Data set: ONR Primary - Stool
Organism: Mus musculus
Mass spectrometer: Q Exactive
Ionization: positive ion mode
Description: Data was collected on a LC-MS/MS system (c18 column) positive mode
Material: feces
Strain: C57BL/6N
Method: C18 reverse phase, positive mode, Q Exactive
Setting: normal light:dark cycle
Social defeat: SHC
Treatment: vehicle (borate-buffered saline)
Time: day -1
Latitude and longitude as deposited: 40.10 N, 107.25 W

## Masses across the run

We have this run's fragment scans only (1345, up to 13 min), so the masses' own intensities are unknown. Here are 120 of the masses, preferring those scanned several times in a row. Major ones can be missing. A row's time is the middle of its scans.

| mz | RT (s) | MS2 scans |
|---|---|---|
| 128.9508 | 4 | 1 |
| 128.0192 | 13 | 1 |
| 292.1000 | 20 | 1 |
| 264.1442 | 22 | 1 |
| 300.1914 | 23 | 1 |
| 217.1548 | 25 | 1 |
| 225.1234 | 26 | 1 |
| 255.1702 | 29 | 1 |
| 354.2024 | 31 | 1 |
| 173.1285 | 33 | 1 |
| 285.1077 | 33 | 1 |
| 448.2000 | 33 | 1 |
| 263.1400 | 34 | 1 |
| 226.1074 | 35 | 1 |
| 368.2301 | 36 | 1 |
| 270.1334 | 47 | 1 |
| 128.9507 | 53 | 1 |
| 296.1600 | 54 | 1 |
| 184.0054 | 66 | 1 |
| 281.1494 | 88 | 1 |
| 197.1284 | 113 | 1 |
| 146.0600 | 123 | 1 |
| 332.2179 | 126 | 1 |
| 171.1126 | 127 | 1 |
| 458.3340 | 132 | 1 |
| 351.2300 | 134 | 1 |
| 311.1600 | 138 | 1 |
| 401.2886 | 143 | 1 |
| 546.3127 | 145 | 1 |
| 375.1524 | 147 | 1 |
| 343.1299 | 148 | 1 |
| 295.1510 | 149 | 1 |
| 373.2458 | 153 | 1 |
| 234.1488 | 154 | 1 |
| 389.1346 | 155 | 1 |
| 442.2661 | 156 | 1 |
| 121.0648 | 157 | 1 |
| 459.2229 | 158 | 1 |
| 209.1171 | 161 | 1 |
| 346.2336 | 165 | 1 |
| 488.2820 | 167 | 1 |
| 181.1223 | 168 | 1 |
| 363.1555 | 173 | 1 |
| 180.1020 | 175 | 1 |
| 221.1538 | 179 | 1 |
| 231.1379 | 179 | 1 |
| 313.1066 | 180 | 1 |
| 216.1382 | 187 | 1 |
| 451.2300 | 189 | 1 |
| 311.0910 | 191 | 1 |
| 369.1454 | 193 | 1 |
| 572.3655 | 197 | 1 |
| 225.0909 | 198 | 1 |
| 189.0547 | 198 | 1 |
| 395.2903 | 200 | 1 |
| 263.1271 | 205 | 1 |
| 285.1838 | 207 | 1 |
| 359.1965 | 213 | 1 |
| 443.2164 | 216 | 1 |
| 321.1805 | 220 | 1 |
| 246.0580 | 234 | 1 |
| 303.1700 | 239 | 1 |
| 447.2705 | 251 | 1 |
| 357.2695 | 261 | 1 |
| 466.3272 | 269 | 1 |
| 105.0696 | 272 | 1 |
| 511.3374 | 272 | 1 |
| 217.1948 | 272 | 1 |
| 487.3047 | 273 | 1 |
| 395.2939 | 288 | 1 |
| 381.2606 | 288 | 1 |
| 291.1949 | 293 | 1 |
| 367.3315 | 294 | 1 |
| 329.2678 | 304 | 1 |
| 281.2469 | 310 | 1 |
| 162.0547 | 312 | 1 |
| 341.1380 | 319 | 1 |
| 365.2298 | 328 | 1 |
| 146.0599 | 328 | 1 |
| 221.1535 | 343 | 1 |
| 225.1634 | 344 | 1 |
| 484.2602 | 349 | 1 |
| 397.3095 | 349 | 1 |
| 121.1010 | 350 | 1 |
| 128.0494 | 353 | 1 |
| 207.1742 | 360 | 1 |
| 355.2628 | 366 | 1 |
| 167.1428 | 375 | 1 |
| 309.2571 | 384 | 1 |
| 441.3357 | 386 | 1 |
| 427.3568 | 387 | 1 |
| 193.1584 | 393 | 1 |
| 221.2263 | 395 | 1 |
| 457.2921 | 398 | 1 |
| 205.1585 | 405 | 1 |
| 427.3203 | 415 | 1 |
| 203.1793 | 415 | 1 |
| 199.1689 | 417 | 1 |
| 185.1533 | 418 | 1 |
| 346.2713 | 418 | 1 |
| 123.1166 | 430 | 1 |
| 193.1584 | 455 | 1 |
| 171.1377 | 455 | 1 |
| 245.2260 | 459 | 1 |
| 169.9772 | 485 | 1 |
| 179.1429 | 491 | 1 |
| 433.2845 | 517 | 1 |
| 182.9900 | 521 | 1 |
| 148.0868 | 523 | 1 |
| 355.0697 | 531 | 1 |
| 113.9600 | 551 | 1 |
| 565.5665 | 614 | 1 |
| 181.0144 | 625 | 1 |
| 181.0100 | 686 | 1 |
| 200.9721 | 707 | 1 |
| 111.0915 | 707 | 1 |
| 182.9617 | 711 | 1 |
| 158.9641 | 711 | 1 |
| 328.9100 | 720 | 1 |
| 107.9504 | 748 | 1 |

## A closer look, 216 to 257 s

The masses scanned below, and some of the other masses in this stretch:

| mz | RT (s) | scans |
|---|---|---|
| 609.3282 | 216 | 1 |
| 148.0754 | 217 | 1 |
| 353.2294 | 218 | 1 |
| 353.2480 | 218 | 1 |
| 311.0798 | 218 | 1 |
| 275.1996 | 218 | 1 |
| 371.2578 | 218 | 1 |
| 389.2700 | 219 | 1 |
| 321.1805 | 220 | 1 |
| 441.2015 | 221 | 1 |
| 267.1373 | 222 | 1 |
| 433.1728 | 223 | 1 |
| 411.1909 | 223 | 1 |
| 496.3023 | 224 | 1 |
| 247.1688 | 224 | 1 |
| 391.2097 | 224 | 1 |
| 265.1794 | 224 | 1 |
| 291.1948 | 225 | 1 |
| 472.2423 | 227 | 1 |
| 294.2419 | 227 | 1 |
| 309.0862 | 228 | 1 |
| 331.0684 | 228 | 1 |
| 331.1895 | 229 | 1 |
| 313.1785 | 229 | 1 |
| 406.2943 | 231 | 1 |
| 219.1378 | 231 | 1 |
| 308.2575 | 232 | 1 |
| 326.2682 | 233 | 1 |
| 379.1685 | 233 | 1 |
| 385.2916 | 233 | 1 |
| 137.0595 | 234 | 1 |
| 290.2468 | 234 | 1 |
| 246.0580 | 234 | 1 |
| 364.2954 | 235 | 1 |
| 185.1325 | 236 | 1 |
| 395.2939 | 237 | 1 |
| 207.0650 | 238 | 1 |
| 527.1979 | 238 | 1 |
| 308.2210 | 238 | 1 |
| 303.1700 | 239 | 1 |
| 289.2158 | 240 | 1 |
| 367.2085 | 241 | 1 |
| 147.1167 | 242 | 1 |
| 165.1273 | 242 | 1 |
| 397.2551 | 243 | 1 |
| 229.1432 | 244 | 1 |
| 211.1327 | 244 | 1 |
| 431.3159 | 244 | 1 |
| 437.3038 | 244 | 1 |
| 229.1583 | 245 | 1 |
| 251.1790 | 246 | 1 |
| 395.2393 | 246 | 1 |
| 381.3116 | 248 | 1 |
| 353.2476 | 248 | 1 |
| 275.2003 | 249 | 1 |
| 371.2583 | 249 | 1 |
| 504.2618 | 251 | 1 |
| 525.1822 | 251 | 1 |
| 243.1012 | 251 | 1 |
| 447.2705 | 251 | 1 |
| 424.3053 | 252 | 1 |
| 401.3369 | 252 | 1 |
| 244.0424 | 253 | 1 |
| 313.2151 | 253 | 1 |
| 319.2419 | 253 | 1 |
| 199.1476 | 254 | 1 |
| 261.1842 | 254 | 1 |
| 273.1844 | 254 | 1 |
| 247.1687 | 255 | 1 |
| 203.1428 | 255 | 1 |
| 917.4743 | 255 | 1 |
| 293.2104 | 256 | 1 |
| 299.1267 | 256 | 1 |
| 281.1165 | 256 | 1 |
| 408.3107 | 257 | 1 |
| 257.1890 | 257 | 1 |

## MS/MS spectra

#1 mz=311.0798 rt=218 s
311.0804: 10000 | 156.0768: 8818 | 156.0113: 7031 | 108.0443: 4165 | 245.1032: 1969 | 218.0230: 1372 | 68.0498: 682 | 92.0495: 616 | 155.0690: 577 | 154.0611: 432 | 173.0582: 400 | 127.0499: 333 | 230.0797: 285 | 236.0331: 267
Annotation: Sulfadimethoxine, C12H14N4O4S, [M+H]+, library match (level 2). SMILES COc1cc(NS(=O)(=O)c2ccc(N)cc2)nc(OC)n1 A positional isomer or stereoisomer could give the same spectrum.
Peak assignments: 92.0495 C6H6N+ (piece *c1ccc(N)cc1) | 108.0443 C6H6NO+ | 127.0499 C5H7N2O2+ (loss of C7H8N2O2S) | 154.0611 C6H8N3O2+ (piece *Nc1cc(OC)nc(OC)n1) | 156.0113 C6H6NO2S+ (piece *S(=O)(=O)c1ccc(N)cc1) | 156.0768 C6H10N3O2+ (piece *Nc1cc(OC)nc(OC)n1) | 218.0230 C6H8N3O4S+ (piece *S(=O)(=O)Nc1cc(OC)nc(OC)n1) | 245.1032 C12H13N4O2+ (loss of H2O2S) | 311.0804 precursor

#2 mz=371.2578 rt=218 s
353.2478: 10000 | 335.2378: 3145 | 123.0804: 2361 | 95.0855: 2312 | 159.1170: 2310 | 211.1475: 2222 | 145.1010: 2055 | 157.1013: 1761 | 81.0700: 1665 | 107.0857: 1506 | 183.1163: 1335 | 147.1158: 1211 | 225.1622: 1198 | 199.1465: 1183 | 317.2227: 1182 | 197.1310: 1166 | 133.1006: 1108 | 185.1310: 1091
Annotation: Composition C24H35O3+; not identified further.
Peak assignments: 81.0700 C6H9+ | 95.0855 C7H11+ | 107.0857 C8H11+ | 123.0804 C8H11O+ | 133.1006 C10H13+ | 145.1010 C11H13+ | 157.1013 C12H13+ | 159.1170 C12H15+ | 183.1163 C14H15+ (loss of C10H20O3) | 211.1475 C16H19+ (loss of C8H16O3) | 335.2378 C24H31O+ (loss of 2 H2O) | 353.2478 C24H33O2+ (loss of H2O)

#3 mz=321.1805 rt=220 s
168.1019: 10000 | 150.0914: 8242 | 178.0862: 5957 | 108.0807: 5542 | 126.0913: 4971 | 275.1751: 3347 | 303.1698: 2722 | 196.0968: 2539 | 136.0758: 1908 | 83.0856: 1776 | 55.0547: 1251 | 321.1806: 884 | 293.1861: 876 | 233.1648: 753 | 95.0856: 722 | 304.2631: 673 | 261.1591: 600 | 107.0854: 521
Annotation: Likely formula C17H24N2O4 ([M+H]+, ion C17H25N2O4+).
Peak assignments: 55.0547 C4H7+ | 83.0856 C6H11+ | 95.0856 C7H11+ | 107.0854 C8H11+ | 108.0807 C7H10N+ | 126.0913 C7H12NO+ (loss of C10H13NO3) | 136.0758 C8H10NO+ (loss of C9H15NO3) | 150.0914 C9H12NO+ (loss of C8H13NO3) | 168.1019 C9H14NO2+ (loss of C8H11NO2) | 178.0862 C10H12NO2+ (loss of C7H13NO2) | 196.0968 C10H14NO3+ (loss of C7H11NO) | 233.1648 C14H21N2O+ (loss of C3H4O3) | 261.1591 C15H21N2O2+ (loss of C2H4O2) | 275.1751 C16H23N2O2+ (loss of CH2O2) | 293.1861 C16H25N2O3+ (loss of CO) | 303.1698 C17H23N2O3+ (loss of H2O) | 321.1806 precursor

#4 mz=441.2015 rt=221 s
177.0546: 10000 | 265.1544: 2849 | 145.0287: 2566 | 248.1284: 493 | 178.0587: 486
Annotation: [M+H]+ of C24H28N2O6. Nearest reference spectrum Diferuloyl putrescine, COc1cc(C=CC(=O)NCCCCNC(=O)C=Cc2ccc(O)c(OC)c2)ccc1O; the fit is partial, so an isomer is as likely.
Peak assignments: 145.0287 C9H5O2+ | 177.0546 C10H9O3+ | 248.1284 C14H18NO3+ (loss of C10H11NO3) | 265.1544 C14H21N2O3+ (loss of C10H8O3)

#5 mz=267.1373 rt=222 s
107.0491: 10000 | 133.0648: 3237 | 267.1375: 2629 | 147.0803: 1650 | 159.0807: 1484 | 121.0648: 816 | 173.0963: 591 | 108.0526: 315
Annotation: Composition C18H19O2+; not identified further.
Peak assignments: 107.0491 C7H7O+ (loss of C11H12O) | 121.0648 C8H9O+ (loss of C10H10O) | 133.0648 C9H9O+ (loss of C9H10O) | 147.0803 C10H11O+ (loss of C8H8O) | 159.0807 C11H11O+ (loss of C7H8O) | 173.0963 C12H13O+ (loss of C6H6O) | 267.1375 precursor

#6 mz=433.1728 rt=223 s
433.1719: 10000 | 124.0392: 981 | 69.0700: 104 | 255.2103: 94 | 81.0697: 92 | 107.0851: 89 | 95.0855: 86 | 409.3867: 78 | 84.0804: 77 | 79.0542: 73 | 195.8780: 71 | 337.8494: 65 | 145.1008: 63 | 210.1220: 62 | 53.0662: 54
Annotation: Tentative composition C23H26N2NaO5+. A better scan would help confirm this.
Peak assignments: 69.0700 C5H9+ | 79.0542 C6H7+ | 81.0697 C6H9+ | 84.0804 C5H10N+ | 95.0855 C7H11+ | 107.0851 C8H11+ | 124.0392 C6H6NO2+ | 145.1008 C11H13+ | 433.1719 precursor

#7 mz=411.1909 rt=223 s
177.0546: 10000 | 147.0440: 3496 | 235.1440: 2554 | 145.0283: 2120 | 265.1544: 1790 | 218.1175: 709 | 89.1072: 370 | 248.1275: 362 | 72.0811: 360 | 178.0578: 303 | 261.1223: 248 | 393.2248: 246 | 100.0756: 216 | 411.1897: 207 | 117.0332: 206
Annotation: Likely COc1cc(C=CC(=O)NCCCCNC(=O)C=Cc2ccc(O)cc2)ccc1O (C23H26N2O5, [M+H]+).
Peak assignments: 145.0283 C9H5O2+ | 147.0440 C9H7O2+ coumaroyl acylium | 177.0546 C10H9O3+ feruloyl acylium | 218.1175 C13H16NO2+ (piece *CCCCNC(=O)C=Cc1ccc(O)cc1) | 235.1440 C13H19N2O2+ (piece *NCCCCNC(=O)C=Cc1ccc(O)cc1) | 265.1544 C14H21N2O3+ (loss of C9H6O2) | 411.1897 precursor
Candidates for C23H26N2O5 [M+H]+, with the chance of each: COc1cc(C=CC(=O)NCCCCNC(=O)C=Cc2ccc(O)cc2)ccc1O, p=0.71 | Coumaroyl feruloylputrescine, COc1cc(C=CC(=O)N(CCCCN)C(=O)C=Cc2ccc(O)cc2)ccc1O, p=0.04 | none of these, p=0.25

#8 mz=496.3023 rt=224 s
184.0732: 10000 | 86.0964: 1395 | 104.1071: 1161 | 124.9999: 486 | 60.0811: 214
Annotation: [M+H]+ of PC 15:0, C23H46NO8P.
Peak assignments: 86.0964 C5H12N+ | 104.1071 C5H14NO+ | 124.9999 C2H6O4P+ | 184.0732 C5H15NO4P+

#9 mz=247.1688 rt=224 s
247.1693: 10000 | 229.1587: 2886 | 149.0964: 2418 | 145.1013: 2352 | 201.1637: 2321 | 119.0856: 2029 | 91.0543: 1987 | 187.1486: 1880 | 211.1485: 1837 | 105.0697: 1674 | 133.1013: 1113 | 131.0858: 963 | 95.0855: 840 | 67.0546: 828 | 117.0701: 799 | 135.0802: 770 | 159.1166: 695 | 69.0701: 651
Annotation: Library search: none. No confident formula. Losses from the precursor: H2O to 229.1587, 2 H2O to 211.1485, CH2O2 to 201.1637, C2H4O2 to 187.1486. Fragments with one fitting formula: 159.1166 C12H15+, 149.0964 C10H13O+, 145.1013 C11H13+, 135.0802 C9H11O+, 133.1013 C10H13+, 131.0858 C10H11+, 119.0856 C9H11+, 117.0701 C9H9+, 105.0697 C8H9+, 95.0855 C7H11+, 91.0543 C7H7+, 69.0701 C5H9+, 67.0546 C5H7+. Commonly read as 91.0543 (benzyl or tropylium), though other structures fit.

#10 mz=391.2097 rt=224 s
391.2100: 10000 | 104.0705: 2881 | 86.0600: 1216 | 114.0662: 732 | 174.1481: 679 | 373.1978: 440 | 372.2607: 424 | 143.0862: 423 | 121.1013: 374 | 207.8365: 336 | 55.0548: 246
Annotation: Tentative composition C20H32NaO6+. A better scan would help confirm this.

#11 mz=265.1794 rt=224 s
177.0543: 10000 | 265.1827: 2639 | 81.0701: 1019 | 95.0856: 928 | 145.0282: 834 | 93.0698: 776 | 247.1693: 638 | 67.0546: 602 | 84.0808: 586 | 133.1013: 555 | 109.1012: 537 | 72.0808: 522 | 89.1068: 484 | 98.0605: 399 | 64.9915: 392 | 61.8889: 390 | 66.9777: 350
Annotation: Tentative composition C16H25O3+. Another ion of the same compound would help confirm this. Much of the strong signal is not assigned to this ion.

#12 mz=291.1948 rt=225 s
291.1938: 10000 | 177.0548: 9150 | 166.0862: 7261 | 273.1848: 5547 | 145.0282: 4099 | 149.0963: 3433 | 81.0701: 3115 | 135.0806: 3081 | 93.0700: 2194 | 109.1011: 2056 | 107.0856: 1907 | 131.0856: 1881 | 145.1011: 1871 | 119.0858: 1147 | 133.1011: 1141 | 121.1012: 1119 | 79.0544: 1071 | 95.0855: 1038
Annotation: Composition C18H27O3+; not identified further.
Peak assignments: 79.0544 C6H7+ | 81.0701 C6H9+ | 93.0700 C7H9+ (loss of C11H18O3) | 95.0855 C7H11+ (loss of C11H16O3) | 107.0856 C8H11+ (loss of C10H16O3) | 109.1011 C8H13+ (loss of C10H14O3) | 119.0858 C9H11+ (loss of C9H16O3) | 121.1012 C9H13+ (loss of C9H14O3) | 131.0856 C10H11+ (loss of C8H16O3) | 133.1011 C10H13+ (loss of C8H14O3) | 135.0806 C9H11O+ (loss of C9H16O2) | 145.0282 C9H5O2+ | 145.1011 C11H13+ (loss of C7H14O3) | 149.0963 C10H13O+ (loss of C8H14O2) | 177.0548 C10H9O3+ (loss of C8H18) | 273.1848 C18H25O2+ (loss of H2O) | 291.1938 precursor

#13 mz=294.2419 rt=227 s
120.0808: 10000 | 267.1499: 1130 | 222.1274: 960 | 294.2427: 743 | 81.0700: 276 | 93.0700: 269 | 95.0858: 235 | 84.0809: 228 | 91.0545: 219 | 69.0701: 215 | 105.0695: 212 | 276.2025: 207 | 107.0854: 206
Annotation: Level 4: C18H31NO2 | [M+H]+.
Peak assignments: 120.0808 C8H10N+ (loss of C10H22O2) | 294.2427 precursor

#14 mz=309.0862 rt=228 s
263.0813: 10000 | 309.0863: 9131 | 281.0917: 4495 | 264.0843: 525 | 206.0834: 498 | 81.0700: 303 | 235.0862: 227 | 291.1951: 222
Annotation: Likely Flazin, O=C(O)c1cc2c([nH]c3ccccc32)c(-c2ccc(CO)o2)n1 (C17H12N2O4, [M+H]+).
Peak assignments: 263.0813 C16H11N2O2+ (loss of CH2O2) | 281.0917 C16H13N2O3+ (loss of CO) | 309.0863 precursor
Candidates for C17H12N2O4 [M+H]+, with the chance of each: Flazin, O=C(O)c1cc2c([nH]c3ccccc32)c(-c2ccc(CO)o2)n1, p=0.76 | none of these, p=0.24

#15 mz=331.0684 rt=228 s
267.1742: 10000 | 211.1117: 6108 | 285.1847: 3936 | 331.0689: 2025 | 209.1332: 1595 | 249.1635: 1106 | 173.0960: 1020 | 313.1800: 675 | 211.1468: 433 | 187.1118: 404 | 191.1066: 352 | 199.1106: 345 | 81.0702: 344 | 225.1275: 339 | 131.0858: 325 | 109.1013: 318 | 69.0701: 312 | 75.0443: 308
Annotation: Comes out with scan 14, and together they fit one molecule, C17H12N2O4, as [M+H]+ there and [M+Na]+ here. So this ion is probably C17H12N2NaO4+.

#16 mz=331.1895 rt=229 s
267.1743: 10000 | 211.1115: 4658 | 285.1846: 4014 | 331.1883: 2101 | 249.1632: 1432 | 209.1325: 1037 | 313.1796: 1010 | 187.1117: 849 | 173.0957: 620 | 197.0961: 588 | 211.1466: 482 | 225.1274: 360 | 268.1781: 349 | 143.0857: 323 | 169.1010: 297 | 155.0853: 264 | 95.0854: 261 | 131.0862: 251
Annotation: [M+H]+ of C20H26O4; a weak lead is 15-Hydroxy-7-oxodehydroabietic acid, CC(C)(O)c1ccc2c(c1)C(=O)CC1C(C)(C(=O)O)CCCC21C or something close to it.
Peak assignments: 173.0957 C12H13O+ (loss of C8H14O3) | 187.1117 C13H15O+ (loss of C7H12O3) | 197.0961 C14H13O+ (loss of C6H14O3) | 209.1325 C16H17+ (loss of C4H10O4) | 211.1115 C15H15O+ (loss of C5H12O3) | 249.1632 C19H21+ | 267.1743 C19H23O+ (loss of CH2O2 + H2O) | 285.1846 C19H25O2+ (loss of CH2O2) | 313.1796 C20H25O3+ (loss of H2O) | 331.1883 precursor
Candidates for C20H26O4 [M+H]+, with the chance of each: 15-Hydroxy-7-oxodehydroabietic acid, CC(C)(O)c1ccc2c(c1)C(=O)CC1C(C)(C(=O)O)CCCC21C, p=0.24 | C=C(CO)c1ccc2c(c1)C(O)CC1C(C)(C(=O)O)CCCC21C, p=0.12 | none of these, p=0.64

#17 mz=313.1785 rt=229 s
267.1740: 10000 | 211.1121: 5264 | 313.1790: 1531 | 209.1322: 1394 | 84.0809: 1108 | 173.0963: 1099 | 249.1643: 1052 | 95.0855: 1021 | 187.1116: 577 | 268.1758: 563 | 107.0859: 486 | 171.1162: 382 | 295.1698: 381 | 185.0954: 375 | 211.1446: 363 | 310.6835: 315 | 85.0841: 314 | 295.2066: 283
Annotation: Comes out with scan 16, and together they fit one molecule, C20H26O4, as [M+H]+ there and [M+H-H2O]+ here. The ion is then C20H25O3+.
Peak assignments: 95.0855 C7H11+ | 107.0859 C8H11+ | 173.0963 C12H13O+ (loss of C8H12O2) | 187.1116 C13H15O+ (loss of C7H10O2) | 209.1322 C16H17+ (loss of C4H8O3) | 211.1121 C15H15O+ (loss of C5H10O2) | 249.1643 C19H21+ (loss of CH2O2 + H2O) | 267.1740 C19H23O+ (loss of CH2O2) | 313.1790 precursor

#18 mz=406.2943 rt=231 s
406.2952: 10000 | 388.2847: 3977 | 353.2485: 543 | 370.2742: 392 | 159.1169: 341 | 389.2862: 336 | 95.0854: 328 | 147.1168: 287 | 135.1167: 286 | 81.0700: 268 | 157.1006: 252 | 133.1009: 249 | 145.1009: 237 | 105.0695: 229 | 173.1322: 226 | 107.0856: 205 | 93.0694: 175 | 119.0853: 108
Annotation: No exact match. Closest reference: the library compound, COC(=O)CCC(C)C1CCC2C3CC(=O)C4CC(O)CCC4(C)C3CCC12C ([M+H]+ 405.2999), shifted by +0.9952 (+N -CH). Ion C24H40NO4+, neutral C24H39NO4. The formula is firmer than the structure.
Peak assignments: 81.0700 C6H9+ | 93.0694 C7H9+ | 95.0854 C7H11+ | 105.0695 C8H9+ | 107.0856 C8H11+ | 119.0853 C9H11+ | 133.1009 C10H13+ | 135.1167 C10H15+ | 145.1009 C11H13+ | 147.1168 C11H15+ | 157.1006 C12H13+ | 159.1169 C12H15+ | 173.1322 C13H17+ | 370.2742 C24H36NO2+ (loss of 2 H2O) | 388.2847 C24H38NO3+ (loss of H2O) | 406.2952 precursor

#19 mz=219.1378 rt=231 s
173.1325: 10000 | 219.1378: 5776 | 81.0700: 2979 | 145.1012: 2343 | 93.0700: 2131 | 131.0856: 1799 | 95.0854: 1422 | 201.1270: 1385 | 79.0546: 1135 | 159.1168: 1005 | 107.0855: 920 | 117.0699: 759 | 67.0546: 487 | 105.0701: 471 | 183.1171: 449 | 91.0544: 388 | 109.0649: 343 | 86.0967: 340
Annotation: Likely formula C14H18O2 ([M+H]+, ion C14H19O2+).
Peak assignments: 67.0546 C5H7+ (loss of C9H12O2) | 79.0546 C6H7+ (loss of C8H12O2) | 81.0700 C6H9+ (loss of C8H10O2) | 93.0700 C7H9+ (loss of C7H10O2) | 95.0854 C7H11+ (loss of C7H8O2) | 105.0701 C8H9+ (loss of C6H10O2) | 107.0855 C8H11+ (loss of C6H8O2) | 117.0699 C9H9+ (loss of C5H10O2) | 131.0856 C10H11+ (loss of C4H8O2) | 145.1012 C11H13+ (loss of C3H6O2) | 159.1168 C12H15+ (loss of C2H4O2) | 173.1325 C13H17+ (loss of CH2O2) | 183.1171 C14H15+ (loss of 2 H2O) | 201.1270 C14H17O+ (loss of H2O) | 219.1378 precursor

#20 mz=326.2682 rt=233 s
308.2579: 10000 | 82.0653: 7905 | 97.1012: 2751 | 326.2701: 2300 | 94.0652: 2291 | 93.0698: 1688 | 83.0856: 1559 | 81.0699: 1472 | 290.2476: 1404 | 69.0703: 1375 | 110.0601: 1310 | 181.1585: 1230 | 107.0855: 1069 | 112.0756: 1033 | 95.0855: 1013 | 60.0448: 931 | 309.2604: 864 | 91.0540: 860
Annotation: A weak lead: SPB 19:3;O3, C19H35NO3, [M+H]+.
Peak assignments: 60.0448 C2H6NO+ | 69.0703 C5H9+ | 81.0699 C6H9+ | 82.0653 C5H8N+ | 83.0856 C6H11+ | 91.0540 C7H7+ | 93.0698 C7H9+ | 94.0652 C6H8N+ | 95.0855 C7H11+ | 97.1012 C7H13+ | 107.0855 C8H11+ | 110.0601 C6H8NO+ | 112.0756 C6H10NO+ | 181.1585 C12H21O+ (loss of C7H15NO2) | 290.2476 C19H32NO+ (loss of 2 H2O) | 308.2579 C19H34NO2+ (loss of H2O) | 326.2701 precursor

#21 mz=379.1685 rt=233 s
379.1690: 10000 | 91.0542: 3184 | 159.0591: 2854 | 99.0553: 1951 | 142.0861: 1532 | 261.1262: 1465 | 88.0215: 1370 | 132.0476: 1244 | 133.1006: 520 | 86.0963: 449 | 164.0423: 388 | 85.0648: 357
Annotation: Composition C19H27N2O4S+; not identified further.
Peak assignments: 85.0648 C5H9O+ | 86.0963 C5H12N+ | 88.0215 C3H6NS+ | 91.0542 C7H7+ | 99.0553 C4H7N2O+ | 132.0476 C5H10NOS+ | 133.1006 C10H13+ | 142.0861 C7H12NO2+ | 159.0591 C6H11N2OS+ | 261.1262 C11H21N2O3S+ (loss of C8H6O) | 379.1690 precursor
Candidates for C19H28N2O5S [M+H-H2O]+, with the chance of each: CC(C)(CO)C(O)C(=O)NCCC(=O)NCCSC(=O)Cc1ccccc1 (in silico), p=0.13 | none of these, p=0.87

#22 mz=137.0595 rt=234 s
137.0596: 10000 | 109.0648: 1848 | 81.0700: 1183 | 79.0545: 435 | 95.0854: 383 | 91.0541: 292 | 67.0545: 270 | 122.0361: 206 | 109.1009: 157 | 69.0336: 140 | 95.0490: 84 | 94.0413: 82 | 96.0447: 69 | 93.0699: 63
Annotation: Composition C8H9O2+; not identified further.
Peak assignments: 67.0545 C5H7+ (loss of C3H2O2) | 69.0336 C4H5O+ (loss of C4H4O) | 79.0545 C6H7+ (loss of C2H2O2) | 81.0700 C6H9+ (loss of C2O2) | 91.0541 C7H7+ (loss of CH2O2) | 95.0490 C6H7O+ (loss of C2H2O) | 109.0648 C7H9O+ (loss of CO) | 122.0361 C7H6O2+• | 137.0596 precursor

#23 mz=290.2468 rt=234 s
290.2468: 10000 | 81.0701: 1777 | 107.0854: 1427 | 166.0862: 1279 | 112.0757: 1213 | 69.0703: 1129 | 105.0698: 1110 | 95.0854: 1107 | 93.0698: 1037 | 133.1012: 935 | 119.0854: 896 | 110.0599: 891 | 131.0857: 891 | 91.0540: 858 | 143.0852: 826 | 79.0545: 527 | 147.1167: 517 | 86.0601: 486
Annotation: Elutes with scan 20, and the two masses fit one molecule, C19H35NO3, as [M+H]+ there and [M+H-2H2O]+ here. That would make the ion C19H32NO+.
Peak assignments: 69.0703 C5H9+ | 79.0545 C6H7+ | 81.0701 C6H9+ | 86.0601 C4H8NO+ | 91.0540 C7H7+ (loss of C12H25NO) | 93.0698 C7H9+ (loss of C12H23NO) | 95.0854 C7H11+ (loss of C12H21NO) | 105.0698 C8H9+ (loss of C11H23NO) | 107.0854 C8H11+ (loss of C11H21NO) | 110.0599 C6H8NO+ (loss of C13H24) | 112.0757 C6H10NO+ (loss of C13H22) | 119.0854 C9H11+ (loss of C10H21NO) | 131.0857 C10H11+ (loss of C9H21NO) | 133.1012 C10H13+ (loss of C9H19NO) | 143.0852 C11H11+ | 147.1167 C11H15+ (loss of C8H17NO) | 290.2468 precursor

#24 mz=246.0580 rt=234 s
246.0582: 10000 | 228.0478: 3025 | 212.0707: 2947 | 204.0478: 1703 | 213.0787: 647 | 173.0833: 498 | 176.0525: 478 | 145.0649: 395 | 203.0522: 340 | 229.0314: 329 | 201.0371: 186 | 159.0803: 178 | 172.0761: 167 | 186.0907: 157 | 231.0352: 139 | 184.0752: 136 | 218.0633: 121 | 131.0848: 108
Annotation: Likely formula C13H11NO2S ([M+H]+, ion C13H12NO2S+).
Peak assignments: 145.0649 C10H9O+ (loss of C3H3NOS) | 159.0803 C11H11O+ (loss of C2HNOS) | 172.0761 C11H10NO+ (loss of C2H2OS) | 173.0833 C11H11NO+• | 176.0525 C10H10NS+ (loss of C3H2O2) | 184.0752 C12H10NO+ (loss of CH2OS) | 186.0907 C12H12NO+ (loss of COS) | 201.0371 C12H9OS+ (loss of CH3NO) | 203.0522 C12H11OS+ (loss of HNCO) | 204.0478 C11H10NOS+ (loss of C2H2O) | 212.0707 C13H10NO2+ (loss of H2S) | 213.0787 C13H11NO2+• | 228.0478 C13H10NOS+ (loss of H2O) | 229.0314 C13H9O2S+ (loss of NH3) | 246.0582 precursor

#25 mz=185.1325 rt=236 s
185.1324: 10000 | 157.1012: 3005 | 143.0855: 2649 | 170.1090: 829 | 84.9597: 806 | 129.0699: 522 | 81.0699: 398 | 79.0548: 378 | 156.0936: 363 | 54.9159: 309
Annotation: Composition C14H17+; not identified further.
Peak assignments: 79.0548 C6H7+ (loss of C8H10) | 81.0699 C6H9+ (loss of C8H8) | 129.0699 C10H9+ (loss of C4H8) | 143.0855 C11H11+ (loss of C3H6) | 156.0936 C12H12+• | 157.1012 C12H13+ (loss of C2H4) | 170.1090 C13H14+• | 185.1324 precursor

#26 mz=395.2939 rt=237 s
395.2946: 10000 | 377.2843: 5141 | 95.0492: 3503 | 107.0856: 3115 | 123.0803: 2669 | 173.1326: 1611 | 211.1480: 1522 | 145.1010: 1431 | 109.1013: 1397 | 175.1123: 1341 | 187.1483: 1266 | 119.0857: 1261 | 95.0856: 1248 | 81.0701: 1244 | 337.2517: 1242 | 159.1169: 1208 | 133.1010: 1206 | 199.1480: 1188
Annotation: Composition C27H39O2+; not identified further.
Peak assignments: 81.0701 C6H9+ | 95.0492 C6H7O+ | 95.0856 C7H11+ | 107.0856 C8H11+ | 109.1013 C8H13+ | 119.0857 C9H11+ | 123.0803 C8H11O+ | 133.1010 C10H13+ | 145.1010 C11H13+ | 159.1169 C12H15+ | 173.1326 C13H17+ | 175.1123 C12H15O+ | 187.1483 C14H19+ | 199.1480 C15H19+ (loss of C12H20O2) | 211.1480 C16H19+ (loss of C11H20O2) | 337.2517 C24H33O+ (loss of C3H6O) | 377.2843 C27H37O+ (loss of H2O) | 395.2946 precursor
Candidates, with the chance of each: Calcipotriol, C=C1C(=CC=C2CCCC3(C)C2CCC3C(C)C=CC(O)C2CC2)CC(O)CC1O as [M+H-H2O]+, p=0.11 | CC(=O)C=CC(C)=CC(C)C1CCC2C(=CC=C3CC(O)CC(O)C3)CCCC21C as [M+H-H2O]+, p=0.07 | C=C1CCC(O)CC1=CC=C1CCCC2(C)C(C(C)CC#CC(C)(C)O)=CCC12 as [M+H]+, p=0.04 | 23S,25-dihydroxy-24-oxocholecalciferol, C=C1CCC(O)CC1=CC=C1CCCC2(C)C1CCC2C(C)CC(O)C(=O)C(C)(C)O as [M+H-2H2O]+, p=0.03 | none of these, p=0.75

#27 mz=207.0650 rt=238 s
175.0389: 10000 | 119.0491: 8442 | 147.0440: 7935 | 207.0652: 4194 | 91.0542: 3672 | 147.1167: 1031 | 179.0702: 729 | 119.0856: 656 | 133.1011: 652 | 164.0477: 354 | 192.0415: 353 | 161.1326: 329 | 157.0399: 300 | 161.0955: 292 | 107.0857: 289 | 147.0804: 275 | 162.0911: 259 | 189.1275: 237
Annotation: Level 2: Sinapic acid | C11H12O5 | [M+H-H2O]+ | COc1cc(C=CC(=O)O)cc(OC)c1O.
Peak assignments: 91.0542 C7H7+ benzyl/tropylium | 119.0491 C8H7O+ (loss of C3H4O3) | 147.0440 C9H7O2+ coumaroyl acylium | 175.0389 C10H7O3+ (loss of CH4O) | 179.0702 C10H11O3+ (loss of CO) | 207.0652 precursor

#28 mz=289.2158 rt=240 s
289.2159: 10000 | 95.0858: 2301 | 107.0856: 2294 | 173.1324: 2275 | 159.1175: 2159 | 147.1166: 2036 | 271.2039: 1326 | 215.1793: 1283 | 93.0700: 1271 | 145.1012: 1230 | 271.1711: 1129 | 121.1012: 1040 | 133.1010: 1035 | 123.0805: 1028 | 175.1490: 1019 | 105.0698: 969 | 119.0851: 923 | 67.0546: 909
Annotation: Composition C19H29O2+; not identified further.
Peak assignments: 67.0546 C5H7+ | 93.0700 C7H9+ (loss of C12H20O2) | 95.0858 C7H11+ (loss of C12H18O2) | 105.0698 C8H9+ (loss of C11H20O2) | 107.0856 C8H11+ (loss of C11H18O2) | 119.0851 C9H11+ (loss of C10H18O2) | 121.1012 C9H13+ (loss of C10H16O2) | 123.0805 C8H11O+ (loss of C11H18O) | 133.1010 C10H13+ (loss of C9H16O2) | 145.1012 C11H13+ (loss of C8H16O2) | 147.1166 C11H15+ (loss of C8H14O2) | 159.1175 C12H15+ (loss of C7H14O2) | 173.1324 C13H17+ (loss of C6H12O2) | 175.1490 C13H19+ (loss of C6H10O2) | 215.1793 C16H23+ (loss of C3H6O2) | 289.2159 precursor
Candidates for C19H28O2 [M+H]+, with the chance of each: androstanedione, CC12CCC3C(CCC4CC(=O)CCC43C)C1CCC2=O, p=0.20 | none of these, p=0.80

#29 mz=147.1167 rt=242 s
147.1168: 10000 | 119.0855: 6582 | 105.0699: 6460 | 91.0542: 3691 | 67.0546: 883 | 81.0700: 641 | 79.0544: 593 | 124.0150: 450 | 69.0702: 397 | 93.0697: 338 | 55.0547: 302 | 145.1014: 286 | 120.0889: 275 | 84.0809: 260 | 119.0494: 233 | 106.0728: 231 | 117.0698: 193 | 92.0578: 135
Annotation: Composition C11H15+; not identified further.
Peak assignments: 55.0547 C4H7+ (loss of C7H8) | 67.0546 C5H7+ (loss of C6H8) | 69.0702 C5H9+ (loss of C6H6) | 79.0544 C6H7+ (loss of C5H8) | 81.0700 C6H9+ (loss of C5H6) | 91.0542 C7H7+ (loss of C4H8) | 93.0697 C7H9+ (loss of C4H6) | 105.0699 C8H9+ (loss of C3H6) | 119.0855 C9H11+ (loss of C2H4) | 147.1168 precursor

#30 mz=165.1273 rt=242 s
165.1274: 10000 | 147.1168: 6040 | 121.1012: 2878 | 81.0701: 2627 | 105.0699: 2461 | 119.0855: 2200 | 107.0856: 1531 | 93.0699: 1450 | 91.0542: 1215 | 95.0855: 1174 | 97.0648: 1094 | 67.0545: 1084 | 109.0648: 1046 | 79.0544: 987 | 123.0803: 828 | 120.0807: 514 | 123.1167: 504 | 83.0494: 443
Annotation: Composition C11H17O+; not identified further.
Peak assignments: 67.0545 C5H7+ (loss of C6H10O) | 79.0544 C6H7+ (loss of C5H10O) | 81.0701 C6H9+ (loss of C5H8O) | 83.0494 C5H7O+ (loss of C6H10) | 91.0542 C7H7+ (loss of C4H10O) | 93.0699 C7H9+ (loss of C4H8O) | 95.0855 C7H11+ (loss of C4H6O) | 97.0648 C6H9O+ (loss of C5H8) | 105.0699 C8H9+ (loss of C3H8O) | 107.0856 C8H11+ (loss of C3H6O) | 109.0648 C7H9O+ (loss of C4H8) | 119.0855 C9H11+ (loss of C2H6O) | 121.1012 C9H13+ (loss of C2H4O) | 123.0803 C8H11O+ (loss of C3H6) | 123.1167 C9H15+ (loss of C2H2O) | 147.1168 C11H15+ (loss of H2O) | 165.1274 precursor

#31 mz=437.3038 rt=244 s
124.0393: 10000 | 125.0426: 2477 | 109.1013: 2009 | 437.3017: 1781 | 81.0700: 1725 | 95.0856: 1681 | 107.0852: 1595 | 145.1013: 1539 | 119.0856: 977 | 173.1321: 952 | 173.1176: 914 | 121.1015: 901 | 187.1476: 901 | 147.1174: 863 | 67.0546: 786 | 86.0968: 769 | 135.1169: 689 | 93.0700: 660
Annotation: Tentative composition C29H41O3+. Another ion of the same compound would help confirm this. Much of the strong signal is not assigned to this ion.

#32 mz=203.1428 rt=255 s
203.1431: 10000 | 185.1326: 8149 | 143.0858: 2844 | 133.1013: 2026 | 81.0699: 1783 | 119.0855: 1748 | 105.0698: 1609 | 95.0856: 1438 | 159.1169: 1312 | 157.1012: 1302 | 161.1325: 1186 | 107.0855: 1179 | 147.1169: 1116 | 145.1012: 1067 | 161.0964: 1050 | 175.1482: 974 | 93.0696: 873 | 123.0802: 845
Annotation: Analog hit: Dihydrojasmonic Acid | CCCCCC1C(=O)CCC1CC(=O)O | [M+H-2H2O]+ | delta +26.0157 | +C2H2. Ion formula C14H19O+. Most simply C2H2 more (two carbons and a double bond), position undetermined. The scaffold is a hypothesis.
Peak assignments: 81.0699 C6H9+ (loss of C8H10O) | 93.0696 C7H9+ (loss of C7H10O) | 95.0856 C7H11+ (loss of C7H8O) | 105.0698 C8H9+ (loss of C6H10O) | 107.0855 C8H11+ (loss of C6H8O) | 119.0855 C9H11+ (loss of C5H8O) | 123.0802 C8H11O+ (loss of C6H8) | 133.1013 C10H13+ (loss of C4H6O) | 143.0858 C11H11+ (loss of C3H8O) | 145.1012 C11H13+ (loss of C3H6O) | 147.1169 C11H15+ (loss of C3H4O) | 157.1012 C12H13+ (loss of C2H6O) | 159.1169 C12H15+ (loss of C2H4O) | 161.0964 C11H13O+ (loss of C3H6) | 161.1325 C12H17+ (loss of C2H2O) | 175.1482 C13H19+ (loss of CO) | 185.1326 C14H17+ (loss of H2O) | 203.1431 precursor

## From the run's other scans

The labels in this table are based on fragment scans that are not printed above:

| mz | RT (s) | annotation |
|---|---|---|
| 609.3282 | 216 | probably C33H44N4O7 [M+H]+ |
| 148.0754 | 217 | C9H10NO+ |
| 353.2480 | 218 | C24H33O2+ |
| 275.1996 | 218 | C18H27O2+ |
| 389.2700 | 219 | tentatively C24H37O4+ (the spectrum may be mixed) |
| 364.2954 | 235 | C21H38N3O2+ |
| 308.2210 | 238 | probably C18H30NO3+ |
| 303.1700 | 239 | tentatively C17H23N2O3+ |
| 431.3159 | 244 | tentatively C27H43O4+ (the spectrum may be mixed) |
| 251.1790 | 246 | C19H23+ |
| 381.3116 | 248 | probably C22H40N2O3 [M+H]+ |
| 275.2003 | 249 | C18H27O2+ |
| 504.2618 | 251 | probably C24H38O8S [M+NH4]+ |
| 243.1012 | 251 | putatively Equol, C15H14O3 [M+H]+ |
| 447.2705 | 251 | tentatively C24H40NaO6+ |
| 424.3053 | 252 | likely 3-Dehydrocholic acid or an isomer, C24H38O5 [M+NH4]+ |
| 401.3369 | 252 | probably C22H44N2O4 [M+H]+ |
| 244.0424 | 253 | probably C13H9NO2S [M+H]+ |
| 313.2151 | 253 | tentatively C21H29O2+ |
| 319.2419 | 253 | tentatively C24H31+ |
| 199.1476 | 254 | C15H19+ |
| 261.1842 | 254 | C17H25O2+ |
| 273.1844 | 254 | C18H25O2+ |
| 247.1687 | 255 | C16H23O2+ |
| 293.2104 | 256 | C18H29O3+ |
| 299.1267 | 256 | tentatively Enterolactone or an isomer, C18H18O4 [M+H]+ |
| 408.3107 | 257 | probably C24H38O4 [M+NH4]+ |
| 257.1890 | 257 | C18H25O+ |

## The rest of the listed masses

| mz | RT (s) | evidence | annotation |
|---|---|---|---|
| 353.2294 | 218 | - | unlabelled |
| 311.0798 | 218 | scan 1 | putatively Sulfadimethoxine, C12H14N4O4S [M+H]+, often an added standard |
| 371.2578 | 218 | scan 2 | C24H35O3+ |
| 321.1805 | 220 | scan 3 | probably C17H24N2O4 [M+H]+ |
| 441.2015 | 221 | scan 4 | tentatively Diferuloyl putrescine or an isomer, C24H28N2O6 [M+H]+ |
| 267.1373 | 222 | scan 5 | C18H19O2+ |
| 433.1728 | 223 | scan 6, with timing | probably [M+Na]+ of the molecule that gives 411.1909 (C23H26N2O5) |
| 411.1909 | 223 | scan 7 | likely COc1cc(C=CC(=O)NCCCCNC(=O)C=Cc2ccc(O)cc2)ccc1O, C23H26N2O5 [M+H]+ |
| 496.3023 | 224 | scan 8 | PC 15:0, C23H46NO8P [M+H]+ |
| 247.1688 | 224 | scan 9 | unlabelled |
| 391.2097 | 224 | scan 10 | tentatively C20H32NaO6+ |
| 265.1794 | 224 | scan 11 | tentatively C16H25O3+ (the spectrum may be mixed) |
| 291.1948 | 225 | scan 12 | C18H27O3+ |
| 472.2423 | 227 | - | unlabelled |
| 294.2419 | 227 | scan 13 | probably C18H31NO2 [M+H]+ |
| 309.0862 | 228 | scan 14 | likely Flazin, C17H12N2O4 [M+H]+ |
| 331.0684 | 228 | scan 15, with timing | probably [M+Na]+ of the molecule that gives 309.0862 (likely Flazin) |
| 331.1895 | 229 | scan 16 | tentatively 15-Hydroxy-7-oxodehydroabietic acid or an isomer, C20H26O4 [M+H]+ |
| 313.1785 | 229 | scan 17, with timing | probably [M+H-H2O]+ of the molecule that gives 331.1895 (tentatively 15-Hydroxy-7-oxodehydroabietic acid or an isomer) |
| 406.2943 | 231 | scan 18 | probably C24H39NO4 [M+H]+ |
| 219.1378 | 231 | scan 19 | probably C14H18O2 [M+H]+ |
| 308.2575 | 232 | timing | probably [M+H-H2O]+ of the molecule that gives 326.2682 (tentatively SPB 19:3;O3) |
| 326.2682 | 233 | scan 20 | tentatively SPB 19:3;O3, C19H35NO3 [M+H]+ |
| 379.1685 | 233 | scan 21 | C19H27N2O4S+ |
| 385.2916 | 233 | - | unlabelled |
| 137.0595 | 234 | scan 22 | C8H9O2+ |
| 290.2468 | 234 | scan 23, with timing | probably [M+H-2H2O]+ of the molecule that gives 326.2682 (tentatively SPB 19:3;O3) |
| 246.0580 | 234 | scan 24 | probably C13H11NO2S [M+H]+ |
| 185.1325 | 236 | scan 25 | C14H17+ |
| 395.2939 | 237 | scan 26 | C27H39O2+ |
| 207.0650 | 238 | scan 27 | putatively Sinapic acid, C11H12O5 [M+H-H2O]+ |
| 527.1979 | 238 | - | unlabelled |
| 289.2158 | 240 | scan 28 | C19H29O2+ |
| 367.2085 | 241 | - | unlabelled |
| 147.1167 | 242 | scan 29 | C11H15+ |
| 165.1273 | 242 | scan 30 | C11H17O+ |
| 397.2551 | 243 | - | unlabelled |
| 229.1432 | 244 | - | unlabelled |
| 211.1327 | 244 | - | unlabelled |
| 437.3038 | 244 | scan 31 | tentatively C29H41O3+ (the spectrum may be mixed) |
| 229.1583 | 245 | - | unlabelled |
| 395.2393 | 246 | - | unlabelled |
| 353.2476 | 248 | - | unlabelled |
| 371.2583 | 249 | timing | probably [M+H-2H2O]+ of the molecule that gives 424.3053 (likely 3-Dehydrocholic acid or an isomer) |
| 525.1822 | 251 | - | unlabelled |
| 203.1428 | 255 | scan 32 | C14H19O+ |
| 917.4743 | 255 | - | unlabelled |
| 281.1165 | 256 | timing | probably [M+H-H2O]+ of the molecule that gives 299.1267 (tentatively Enterolactone or an isomer) |

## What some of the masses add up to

- At 223 s, 2 masses probably come from one molecule, likely COc1cc(C=CC(=O)NCCCCNC(=O)C=Cc2ccc(O)cc2)ccc1O (C23H26N2O5): 411.1909 [M+H]+ and 433.1728 [M+Na]+.
- At 228 s, 2 masses probably come from one molecule, likely Flazin (C17H12N2O4): 309.0862 [M+H]+ and 331.0684 [M+Na]+.
- At 229 s, 2 masses probably come from one molecule, tentatively 15-Hydroxy-7-oxodehydroabietic acid or an isomer (C20H26O4): 331.1895 [M+H]+ and 313.1785 [M+H-H2O]+.
- At 233 s, 3 masses probably come from one molecule, tentatively SPB 19:3;O3 (C19H35NO3): 326.2682 [M+H]+, 308.2575 [M+H-H2O]+ and 290.2468 [M+H-2H2O]+.
- At 252 s, 2 masses probably come from one molecule, likely 3-Dehydrocholic acid or an isomer (C24H38O5): 424.3053 [M+NH4]+ and 371.2583 [M+H-2H2O]+.
- At 256 s, 2 masses probably come from one molecule, tentatively Enterolactone or an isomer (C18H18O4): 299.1267 [M+H]+ and 281.1165 [M+H-H2O]+.